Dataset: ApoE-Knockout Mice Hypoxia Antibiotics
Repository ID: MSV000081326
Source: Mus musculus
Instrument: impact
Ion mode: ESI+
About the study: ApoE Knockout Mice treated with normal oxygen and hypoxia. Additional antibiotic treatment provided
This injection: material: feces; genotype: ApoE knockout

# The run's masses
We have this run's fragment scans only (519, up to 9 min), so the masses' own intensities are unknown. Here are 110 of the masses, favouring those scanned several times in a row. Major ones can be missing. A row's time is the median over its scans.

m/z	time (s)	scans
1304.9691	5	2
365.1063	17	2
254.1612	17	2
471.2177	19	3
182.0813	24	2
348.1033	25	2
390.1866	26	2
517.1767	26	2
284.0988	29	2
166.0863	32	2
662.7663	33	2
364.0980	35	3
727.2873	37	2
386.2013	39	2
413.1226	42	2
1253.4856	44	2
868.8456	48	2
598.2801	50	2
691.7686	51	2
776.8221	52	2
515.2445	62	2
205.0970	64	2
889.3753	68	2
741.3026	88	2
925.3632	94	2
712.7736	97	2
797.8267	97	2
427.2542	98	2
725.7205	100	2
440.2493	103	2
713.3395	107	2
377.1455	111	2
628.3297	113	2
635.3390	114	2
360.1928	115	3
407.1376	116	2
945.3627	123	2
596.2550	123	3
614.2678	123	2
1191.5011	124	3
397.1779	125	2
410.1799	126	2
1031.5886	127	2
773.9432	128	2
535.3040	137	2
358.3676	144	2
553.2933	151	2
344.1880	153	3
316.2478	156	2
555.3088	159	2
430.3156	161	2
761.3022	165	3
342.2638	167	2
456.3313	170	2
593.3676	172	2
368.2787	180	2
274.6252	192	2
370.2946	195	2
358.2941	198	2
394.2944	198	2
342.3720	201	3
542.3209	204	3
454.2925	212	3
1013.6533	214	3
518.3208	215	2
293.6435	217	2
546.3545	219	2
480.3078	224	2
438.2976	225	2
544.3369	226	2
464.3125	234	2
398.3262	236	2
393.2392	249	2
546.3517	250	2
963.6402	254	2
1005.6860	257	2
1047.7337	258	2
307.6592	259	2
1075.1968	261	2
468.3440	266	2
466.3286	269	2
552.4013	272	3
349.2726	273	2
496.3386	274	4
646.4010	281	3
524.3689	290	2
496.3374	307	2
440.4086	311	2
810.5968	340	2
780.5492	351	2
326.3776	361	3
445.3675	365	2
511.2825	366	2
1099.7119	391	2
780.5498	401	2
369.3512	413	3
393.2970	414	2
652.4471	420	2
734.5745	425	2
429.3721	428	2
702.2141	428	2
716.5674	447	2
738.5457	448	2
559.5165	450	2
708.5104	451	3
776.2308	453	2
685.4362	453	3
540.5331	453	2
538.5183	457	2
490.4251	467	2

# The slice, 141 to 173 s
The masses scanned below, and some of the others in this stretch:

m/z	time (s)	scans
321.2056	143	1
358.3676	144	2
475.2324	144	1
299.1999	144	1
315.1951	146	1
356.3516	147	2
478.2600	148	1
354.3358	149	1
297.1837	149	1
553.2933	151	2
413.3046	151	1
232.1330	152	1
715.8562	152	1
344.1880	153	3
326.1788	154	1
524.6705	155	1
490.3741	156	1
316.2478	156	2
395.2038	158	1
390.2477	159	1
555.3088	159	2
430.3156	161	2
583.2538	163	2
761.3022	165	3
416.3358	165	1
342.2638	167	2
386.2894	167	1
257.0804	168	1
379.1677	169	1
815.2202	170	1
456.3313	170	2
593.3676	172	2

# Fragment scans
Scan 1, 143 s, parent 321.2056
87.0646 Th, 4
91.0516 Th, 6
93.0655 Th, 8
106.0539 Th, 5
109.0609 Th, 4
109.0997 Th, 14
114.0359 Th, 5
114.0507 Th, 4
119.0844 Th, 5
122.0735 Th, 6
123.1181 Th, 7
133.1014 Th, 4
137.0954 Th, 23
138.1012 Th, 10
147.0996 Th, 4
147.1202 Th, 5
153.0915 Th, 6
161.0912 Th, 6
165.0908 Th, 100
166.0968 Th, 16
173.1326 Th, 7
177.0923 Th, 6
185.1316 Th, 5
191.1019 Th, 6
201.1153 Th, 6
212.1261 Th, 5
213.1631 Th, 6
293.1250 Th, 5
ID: Assigned ions: 173.1326 C13H17+, 165.0908 C10H13O2+, 137.0954 C9H13O+. Tentatively 5'-Carboxy-alpha-chromanol, Cc1c(C)c2c(c(C)c1O)CCC(C)(CCCC(C)C(=O)O)O2 (C19H28O4, [M+H]+).
Possible structures for C19H28O4 [M+H]+ (probability): 5'-Carboxy-alpha-chromanol, Cc1c(C)c2c(c(C)c1O)CCC(C)(CCCC(C)C(=O)O)O2, p=0.53; Cc1c(C)c2c(c(C)c1O)CCC(C)(CCC(=O)OC(C)C)O2, p=0.08; other, p=0.39

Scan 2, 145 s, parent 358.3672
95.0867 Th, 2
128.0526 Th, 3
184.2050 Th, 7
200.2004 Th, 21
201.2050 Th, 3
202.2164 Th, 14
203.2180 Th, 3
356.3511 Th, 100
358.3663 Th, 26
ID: Likely formula C22H48NO2 ([M]+, ion C22H48NO2+).

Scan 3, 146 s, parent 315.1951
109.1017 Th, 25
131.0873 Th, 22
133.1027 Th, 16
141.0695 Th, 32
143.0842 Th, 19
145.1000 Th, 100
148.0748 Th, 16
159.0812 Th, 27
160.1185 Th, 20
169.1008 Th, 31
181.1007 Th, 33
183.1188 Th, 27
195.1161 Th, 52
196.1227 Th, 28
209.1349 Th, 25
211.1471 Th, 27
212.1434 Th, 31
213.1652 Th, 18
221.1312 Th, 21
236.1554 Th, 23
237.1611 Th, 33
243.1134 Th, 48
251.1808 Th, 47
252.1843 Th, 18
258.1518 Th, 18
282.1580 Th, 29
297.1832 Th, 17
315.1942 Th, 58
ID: Ion formula C20H27O3+; adduct and structure open.

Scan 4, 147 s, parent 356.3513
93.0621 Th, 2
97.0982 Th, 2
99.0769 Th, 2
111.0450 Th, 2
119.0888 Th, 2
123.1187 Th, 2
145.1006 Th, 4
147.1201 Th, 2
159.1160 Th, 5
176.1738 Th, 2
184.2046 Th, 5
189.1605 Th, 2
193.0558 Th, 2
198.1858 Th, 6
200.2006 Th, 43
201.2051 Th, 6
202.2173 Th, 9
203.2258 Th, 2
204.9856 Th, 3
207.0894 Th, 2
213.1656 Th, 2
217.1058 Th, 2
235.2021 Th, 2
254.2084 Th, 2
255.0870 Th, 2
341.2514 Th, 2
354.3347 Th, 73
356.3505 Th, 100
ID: Ion formula C22H46NO2+; adduct and structure open.

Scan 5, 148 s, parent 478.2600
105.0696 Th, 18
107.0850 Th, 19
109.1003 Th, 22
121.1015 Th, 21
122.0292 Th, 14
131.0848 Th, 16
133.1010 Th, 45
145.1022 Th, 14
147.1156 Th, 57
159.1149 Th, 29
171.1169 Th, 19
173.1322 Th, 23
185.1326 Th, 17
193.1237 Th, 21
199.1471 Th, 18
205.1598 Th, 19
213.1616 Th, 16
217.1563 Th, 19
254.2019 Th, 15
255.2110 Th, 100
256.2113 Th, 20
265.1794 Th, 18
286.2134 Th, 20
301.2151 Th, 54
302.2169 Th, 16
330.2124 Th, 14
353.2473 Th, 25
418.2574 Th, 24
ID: Best ion formula, uncertain: C26H40NO5S+. A better scan would help confirm this.

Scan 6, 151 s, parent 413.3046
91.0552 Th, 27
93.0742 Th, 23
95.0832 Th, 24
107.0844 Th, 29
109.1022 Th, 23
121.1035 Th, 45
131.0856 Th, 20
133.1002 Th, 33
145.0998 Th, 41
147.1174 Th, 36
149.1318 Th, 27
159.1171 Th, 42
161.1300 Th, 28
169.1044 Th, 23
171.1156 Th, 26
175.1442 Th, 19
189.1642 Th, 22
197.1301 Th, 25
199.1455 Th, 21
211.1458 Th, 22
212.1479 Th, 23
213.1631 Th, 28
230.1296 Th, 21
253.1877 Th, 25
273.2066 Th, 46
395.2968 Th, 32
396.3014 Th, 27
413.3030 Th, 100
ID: Peaks explained: 159.1171 C12H15+, 147.1174 C11H15+, 133.1002 C10H13+, 107.0844 C8H11+. Ion formula C27H41O3+; adduct and structure open.

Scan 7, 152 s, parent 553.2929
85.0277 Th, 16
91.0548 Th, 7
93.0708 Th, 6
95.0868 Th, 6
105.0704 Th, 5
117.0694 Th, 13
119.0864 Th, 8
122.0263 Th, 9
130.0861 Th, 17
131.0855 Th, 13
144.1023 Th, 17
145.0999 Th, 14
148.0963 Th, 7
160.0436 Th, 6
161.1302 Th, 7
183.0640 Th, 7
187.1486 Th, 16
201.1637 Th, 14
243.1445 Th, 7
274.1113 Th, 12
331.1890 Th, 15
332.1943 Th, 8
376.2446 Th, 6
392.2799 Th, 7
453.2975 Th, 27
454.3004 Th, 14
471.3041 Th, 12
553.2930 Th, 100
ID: Low-mass fragments fit 144.1023 C7H14NO2+, 131.0855 C10H11+, 130.0861 C6H12NO2+, 117.0694 C9H9+, 85.0277 C4H5O2+.

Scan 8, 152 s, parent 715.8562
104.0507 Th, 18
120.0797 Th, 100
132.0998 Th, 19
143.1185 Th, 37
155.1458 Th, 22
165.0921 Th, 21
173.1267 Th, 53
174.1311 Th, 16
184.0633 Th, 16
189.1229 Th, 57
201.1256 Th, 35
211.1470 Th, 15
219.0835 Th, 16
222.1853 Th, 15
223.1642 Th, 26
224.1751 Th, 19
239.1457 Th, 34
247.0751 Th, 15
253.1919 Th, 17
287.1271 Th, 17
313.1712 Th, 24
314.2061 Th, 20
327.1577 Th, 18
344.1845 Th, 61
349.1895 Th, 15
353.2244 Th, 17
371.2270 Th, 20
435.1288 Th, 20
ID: Low-mass fragments fit 120.0797 C8H10N+.

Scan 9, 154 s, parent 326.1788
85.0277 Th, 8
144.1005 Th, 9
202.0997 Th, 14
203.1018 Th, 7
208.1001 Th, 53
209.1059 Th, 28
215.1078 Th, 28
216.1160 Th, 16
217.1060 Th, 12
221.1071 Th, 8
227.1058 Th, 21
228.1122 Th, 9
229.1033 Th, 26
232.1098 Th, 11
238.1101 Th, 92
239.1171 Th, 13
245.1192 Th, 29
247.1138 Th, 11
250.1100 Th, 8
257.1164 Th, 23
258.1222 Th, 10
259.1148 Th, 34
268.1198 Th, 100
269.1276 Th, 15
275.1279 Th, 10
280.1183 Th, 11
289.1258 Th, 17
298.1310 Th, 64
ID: Reads as calcium adduct ion (CaC11H32N3O3S+).

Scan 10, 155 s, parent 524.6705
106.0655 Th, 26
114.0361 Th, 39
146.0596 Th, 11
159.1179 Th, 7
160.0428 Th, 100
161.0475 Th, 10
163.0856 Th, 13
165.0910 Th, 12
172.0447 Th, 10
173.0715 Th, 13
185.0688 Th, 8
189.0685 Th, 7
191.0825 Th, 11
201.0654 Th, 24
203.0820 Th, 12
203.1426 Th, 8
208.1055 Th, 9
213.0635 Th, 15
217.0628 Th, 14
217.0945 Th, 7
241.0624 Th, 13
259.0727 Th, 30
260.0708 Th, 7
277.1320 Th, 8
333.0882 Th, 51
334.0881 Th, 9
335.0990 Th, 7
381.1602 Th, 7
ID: Low-mass fragments fit 106.0655 C7H8N+.

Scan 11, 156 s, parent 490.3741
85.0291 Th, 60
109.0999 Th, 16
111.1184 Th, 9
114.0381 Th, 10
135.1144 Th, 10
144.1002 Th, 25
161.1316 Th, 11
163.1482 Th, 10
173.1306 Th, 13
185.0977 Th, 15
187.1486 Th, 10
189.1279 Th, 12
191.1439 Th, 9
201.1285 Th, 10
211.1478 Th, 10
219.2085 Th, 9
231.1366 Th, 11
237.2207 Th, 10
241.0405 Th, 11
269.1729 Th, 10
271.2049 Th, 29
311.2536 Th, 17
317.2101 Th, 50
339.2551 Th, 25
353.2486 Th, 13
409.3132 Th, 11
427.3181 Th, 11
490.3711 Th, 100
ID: Best ion formula, uncertain: C26H52NO7+. A better scan would help confirm this.

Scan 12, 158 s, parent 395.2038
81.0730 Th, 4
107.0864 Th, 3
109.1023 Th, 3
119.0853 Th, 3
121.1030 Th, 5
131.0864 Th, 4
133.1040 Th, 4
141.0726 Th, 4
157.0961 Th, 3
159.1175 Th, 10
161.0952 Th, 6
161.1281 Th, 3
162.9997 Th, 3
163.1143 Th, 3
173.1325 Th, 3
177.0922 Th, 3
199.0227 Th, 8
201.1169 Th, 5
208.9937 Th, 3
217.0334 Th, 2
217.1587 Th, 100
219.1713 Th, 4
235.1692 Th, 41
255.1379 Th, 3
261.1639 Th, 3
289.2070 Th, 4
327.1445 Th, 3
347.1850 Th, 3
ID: Best ion formula, uncertain: C19H32NaO7+. A better scan would help confirm this.

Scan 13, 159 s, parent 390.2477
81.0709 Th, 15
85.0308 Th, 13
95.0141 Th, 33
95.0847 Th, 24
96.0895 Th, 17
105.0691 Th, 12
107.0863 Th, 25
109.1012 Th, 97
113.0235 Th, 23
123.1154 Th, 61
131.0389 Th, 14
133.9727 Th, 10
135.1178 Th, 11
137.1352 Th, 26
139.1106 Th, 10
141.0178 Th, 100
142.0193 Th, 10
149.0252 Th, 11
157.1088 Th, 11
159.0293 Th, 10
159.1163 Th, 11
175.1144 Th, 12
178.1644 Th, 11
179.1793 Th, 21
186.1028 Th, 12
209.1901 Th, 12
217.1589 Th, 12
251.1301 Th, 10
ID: Likely formula C19H32O7 ([M+NH4]+, ion C19H36NO7+). A better scan would help confirm this.

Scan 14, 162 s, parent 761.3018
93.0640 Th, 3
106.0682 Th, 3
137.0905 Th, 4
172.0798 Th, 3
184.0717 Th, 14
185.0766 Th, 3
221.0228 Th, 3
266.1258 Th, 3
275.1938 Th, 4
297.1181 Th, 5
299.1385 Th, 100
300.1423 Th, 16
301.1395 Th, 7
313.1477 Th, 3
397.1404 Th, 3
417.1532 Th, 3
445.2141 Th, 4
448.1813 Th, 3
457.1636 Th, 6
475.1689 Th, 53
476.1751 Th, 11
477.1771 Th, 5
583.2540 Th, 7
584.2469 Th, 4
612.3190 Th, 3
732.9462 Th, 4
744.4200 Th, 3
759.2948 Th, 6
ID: Tentatively Bilirubin glucuronide, C=CC1=C(C)C(=Cc2[nH]c(Cc3[nH]c(C=C4NC(=O)C(C)=C4C=C)c(C)c3CCC(=O)O)c(CCC(=O)OC3OC(C(=O)O)C(O)C(O)C3O)c2C)NC1=O or a related isomer (C39H44N4O12, [M+H]+). Class: Tetrapyrroles and derivatives.
Possible structures for C39H44N4O12 [M+H]+ (probability): Bilirubin glucuronide, C=CC1=C(C)C(=Cc2[nH]c(Cc3[nH]c(C=C4NC(=O)C(C)=C4C=C)c(C)c3CCC(=O)O)c(CCC(=O)OC3OC(C(=O)O)C(O)C(O)C3O)c2C)NC1=O, p=0.23; mono(glucosyluronic acid)bilirubin, C=CC1=C(C)C(=Cc2[nH]c(Cc3[nH]c(C=C4NC(=O)C(C)=C4C=C)c(C)c3CCC(=O)OC3OC(C(=O)O)C(O)C(O)C3O)c(CCC(=O)O)c2C)NC1=O, p=0.21; C=CC1=C(C)C(=Cc2[nH]c(Cc3[nH]c(C=C4NC(=O)C(C)=C4C=C)c(C)c3CCC(=O)O)c(CCC(=O)OC3C(O)C(O)OC(C(=O)O)C3O)c2C)NC1=O, p=0.03; C=CC1=C(C)C(=Cc2[nH]c(Cc3[nH]c(C=C4NC(=O)C(C)=C4C=C)c(C)c3CCC(=O)O)c(CCC(=O)OC3C(O)OC(C(=O)O)C(O)C3O)c2C)NC1=O, p=0.03; other, p=0.50

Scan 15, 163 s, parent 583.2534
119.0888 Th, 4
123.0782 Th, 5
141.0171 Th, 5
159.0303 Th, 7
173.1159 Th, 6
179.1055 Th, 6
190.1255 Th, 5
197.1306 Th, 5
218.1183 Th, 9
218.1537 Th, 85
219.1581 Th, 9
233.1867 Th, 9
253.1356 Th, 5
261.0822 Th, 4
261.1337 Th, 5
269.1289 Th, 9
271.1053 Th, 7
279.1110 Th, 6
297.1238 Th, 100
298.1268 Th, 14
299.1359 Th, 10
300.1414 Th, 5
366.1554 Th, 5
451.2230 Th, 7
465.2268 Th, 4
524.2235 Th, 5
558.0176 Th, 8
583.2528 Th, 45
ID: Best ion formula, uncertain: C33H35N4O6+.

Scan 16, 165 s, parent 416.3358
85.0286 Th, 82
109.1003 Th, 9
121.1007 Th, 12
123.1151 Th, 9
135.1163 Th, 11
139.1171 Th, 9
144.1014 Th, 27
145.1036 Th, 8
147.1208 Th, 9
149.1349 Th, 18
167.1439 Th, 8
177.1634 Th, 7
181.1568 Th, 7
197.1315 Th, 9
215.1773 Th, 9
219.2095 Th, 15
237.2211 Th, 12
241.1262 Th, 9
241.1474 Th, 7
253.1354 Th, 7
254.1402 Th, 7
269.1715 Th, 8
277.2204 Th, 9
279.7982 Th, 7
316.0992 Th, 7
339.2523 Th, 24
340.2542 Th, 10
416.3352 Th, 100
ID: Lipid: CAR 16:0;O (C23H45NO5, [M+H]+).

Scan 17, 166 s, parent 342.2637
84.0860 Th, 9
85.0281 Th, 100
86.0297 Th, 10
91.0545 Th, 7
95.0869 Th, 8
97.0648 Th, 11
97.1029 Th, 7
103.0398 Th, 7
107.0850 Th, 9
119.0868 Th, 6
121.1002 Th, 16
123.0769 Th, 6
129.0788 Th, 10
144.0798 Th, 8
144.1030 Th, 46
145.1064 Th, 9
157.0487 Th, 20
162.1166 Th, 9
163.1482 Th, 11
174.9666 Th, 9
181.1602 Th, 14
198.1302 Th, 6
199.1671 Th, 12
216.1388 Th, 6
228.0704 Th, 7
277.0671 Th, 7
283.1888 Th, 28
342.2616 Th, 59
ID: Fragment formulas: 283.1888 C16H27O4+, 163.1482 C12H19+, 157.0487 C7H9O4+, 121.1002 C9H13+, 97.0648 C6H9O+, 85.0281 C4H5O2+. acylcarnitine; CAR 12:1; C19H35NO4; [M+H]+.

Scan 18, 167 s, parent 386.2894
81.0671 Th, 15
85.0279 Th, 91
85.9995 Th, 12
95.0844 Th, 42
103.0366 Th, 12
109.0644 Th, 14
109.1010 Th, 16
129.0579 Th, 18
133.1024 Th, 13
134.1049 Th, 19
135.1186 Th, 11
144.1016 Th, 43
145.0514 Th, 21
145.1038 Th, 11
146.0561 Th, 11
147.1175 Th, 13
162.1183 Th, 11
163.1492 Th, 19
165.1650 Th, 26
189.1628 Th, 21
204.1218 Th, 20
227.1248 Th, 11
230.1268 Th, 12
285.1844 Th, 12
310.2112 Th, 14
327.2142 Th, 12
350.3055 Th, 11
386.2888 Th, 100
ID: acylcarnitine; CAR 14:1;O; C21H39NO5; [M+H]+. The places of the oxygens and of any double bond are not determined.

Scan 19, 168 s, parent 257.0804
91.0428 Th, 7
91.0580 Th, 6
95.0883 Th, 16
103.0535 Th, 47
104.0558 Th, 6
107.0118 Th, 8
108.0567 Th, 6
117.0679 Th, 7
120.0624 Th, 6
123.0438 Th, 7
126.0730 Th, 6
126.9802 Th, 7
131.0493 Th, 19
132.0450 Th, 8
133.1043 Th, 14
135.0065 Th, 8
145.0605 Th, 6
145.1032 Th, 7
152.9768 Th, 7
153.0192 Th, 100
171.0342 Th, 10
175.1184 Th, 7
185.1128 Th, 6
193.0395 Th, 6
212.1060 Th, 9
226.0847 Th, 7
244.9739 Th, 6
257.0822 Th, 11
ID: Ion formula C15H13O4+; adduct and structure open.

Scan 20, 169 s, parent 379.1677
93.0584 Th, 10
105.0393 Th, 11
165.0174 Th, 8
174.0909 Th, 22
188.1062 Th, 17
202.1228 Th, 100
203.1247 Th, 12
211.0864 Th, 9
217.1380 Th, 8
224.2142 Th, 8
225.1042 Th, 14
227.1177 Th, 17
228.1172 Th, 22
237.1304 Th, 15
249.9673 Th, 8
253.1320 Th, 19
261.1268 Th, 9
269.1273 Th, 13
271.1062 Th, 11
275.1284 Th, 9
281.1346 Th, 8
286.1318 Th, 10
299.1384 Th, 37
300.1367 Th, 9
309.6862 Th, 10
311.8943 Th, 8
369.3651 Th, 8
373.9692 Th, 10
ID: Tentative formulas, best first: C19H27N2O4S+, score 0.23.

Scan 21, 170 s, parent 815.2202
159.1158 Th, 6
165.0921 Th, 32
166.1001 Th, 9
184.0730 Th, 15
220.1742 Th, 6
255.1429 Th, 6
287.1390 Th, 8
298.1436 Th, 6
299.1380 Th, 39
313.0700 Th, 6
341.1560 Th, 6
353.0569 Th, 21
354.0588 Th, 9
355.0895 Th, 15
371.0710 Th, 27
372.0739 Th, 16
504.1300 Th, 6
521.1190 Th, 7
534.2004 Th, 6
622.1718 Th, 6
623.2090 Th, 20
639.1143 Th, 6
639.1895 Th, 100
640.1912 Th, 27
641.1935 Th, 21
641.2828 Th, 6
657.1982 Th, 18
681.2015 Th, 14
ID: Neutral losses: C6H8O6 to 639.1895. Low-mass fragments fit 159.1158 C12H15+.

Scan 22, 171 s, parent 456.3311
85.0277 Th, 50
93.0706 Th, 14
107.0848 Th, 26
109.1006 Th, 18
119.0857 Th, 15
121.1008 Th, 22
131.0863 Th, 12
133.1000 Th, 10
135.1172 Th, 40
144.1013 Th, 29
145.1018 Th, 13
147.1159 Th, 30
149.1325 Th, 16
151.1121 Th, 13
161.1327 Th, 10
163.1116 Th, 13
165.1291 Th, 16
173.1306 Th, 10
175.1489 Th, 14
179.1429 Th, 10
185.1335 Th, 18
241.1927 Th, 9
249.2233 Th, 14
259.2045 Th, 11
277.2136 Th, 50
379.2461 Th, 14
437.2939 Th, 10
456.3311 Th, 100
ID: Level 3: CAR 18:2;O2 | C25H45NO6 | [M+H]+. Only the carbons, unsaturation and extra oxygens of the chain are known.

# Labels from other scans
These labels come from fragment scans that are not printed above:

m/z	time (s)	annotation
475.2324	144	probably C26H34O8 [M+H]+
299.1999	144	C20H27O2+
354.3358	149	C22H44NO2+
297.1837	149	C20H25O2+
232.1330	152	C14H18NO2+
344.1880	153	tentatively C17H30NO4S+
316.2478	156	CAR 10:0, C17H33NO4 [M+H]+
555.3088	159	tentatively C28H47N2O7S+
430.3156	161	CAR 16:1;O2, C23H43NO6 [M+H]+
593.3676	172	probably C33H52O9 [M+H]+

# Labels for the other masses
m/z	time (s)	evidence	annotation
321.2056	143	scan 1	tentatively 5'-Carboxy-alpha-chromanol, C19H28O4 [M+H]+
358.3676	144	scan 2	probably C22H48NO2 [M]+
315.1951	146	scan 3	probably C20H27O3+
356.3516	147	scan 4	probably C22H46NO2+
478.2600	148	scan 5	tentatively C26H40NO5S+
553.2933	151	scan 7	not assigned
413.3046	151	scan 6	probably C27H41O3+
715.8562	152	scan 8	not assigned
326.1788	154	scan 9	probably a calcium adduct ion
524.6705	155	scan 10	not assigned
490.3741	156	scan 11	tentatively C26H52NO7+
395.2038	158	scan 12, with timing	probably [M+Na]+ of the molecule that gives 390.2477 (C19H32O7)
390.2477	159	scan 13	probably C19H32O7 [M+NH4]+
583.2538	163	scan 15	tentatively C33H35N4O6+
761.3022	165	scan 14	tentatively Bilirubin glucuronide or an isomer, C39H44N4O12 [M+H]+
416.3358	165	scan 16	CAR 16:0;O, C23H45NO5 [M+H]+
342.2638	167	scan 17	CAR 12:1, C19H35NO4 [M+H]+
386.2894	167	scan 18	CAR 14:1;O, C21H39NO5 [M+H]+
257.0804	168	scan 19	probably C15H13O4+
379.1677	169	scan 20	not assigned
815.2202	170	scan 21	not assigned
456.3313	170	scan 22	CAR 18:2;O2, C25H45NO6 [M+H]+

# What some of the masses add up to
- At 159 s, 2 masses probably come from one molecule, C19H32O7: 390.2477 [M+NH4]+ and 395.2038 [M+Na]+.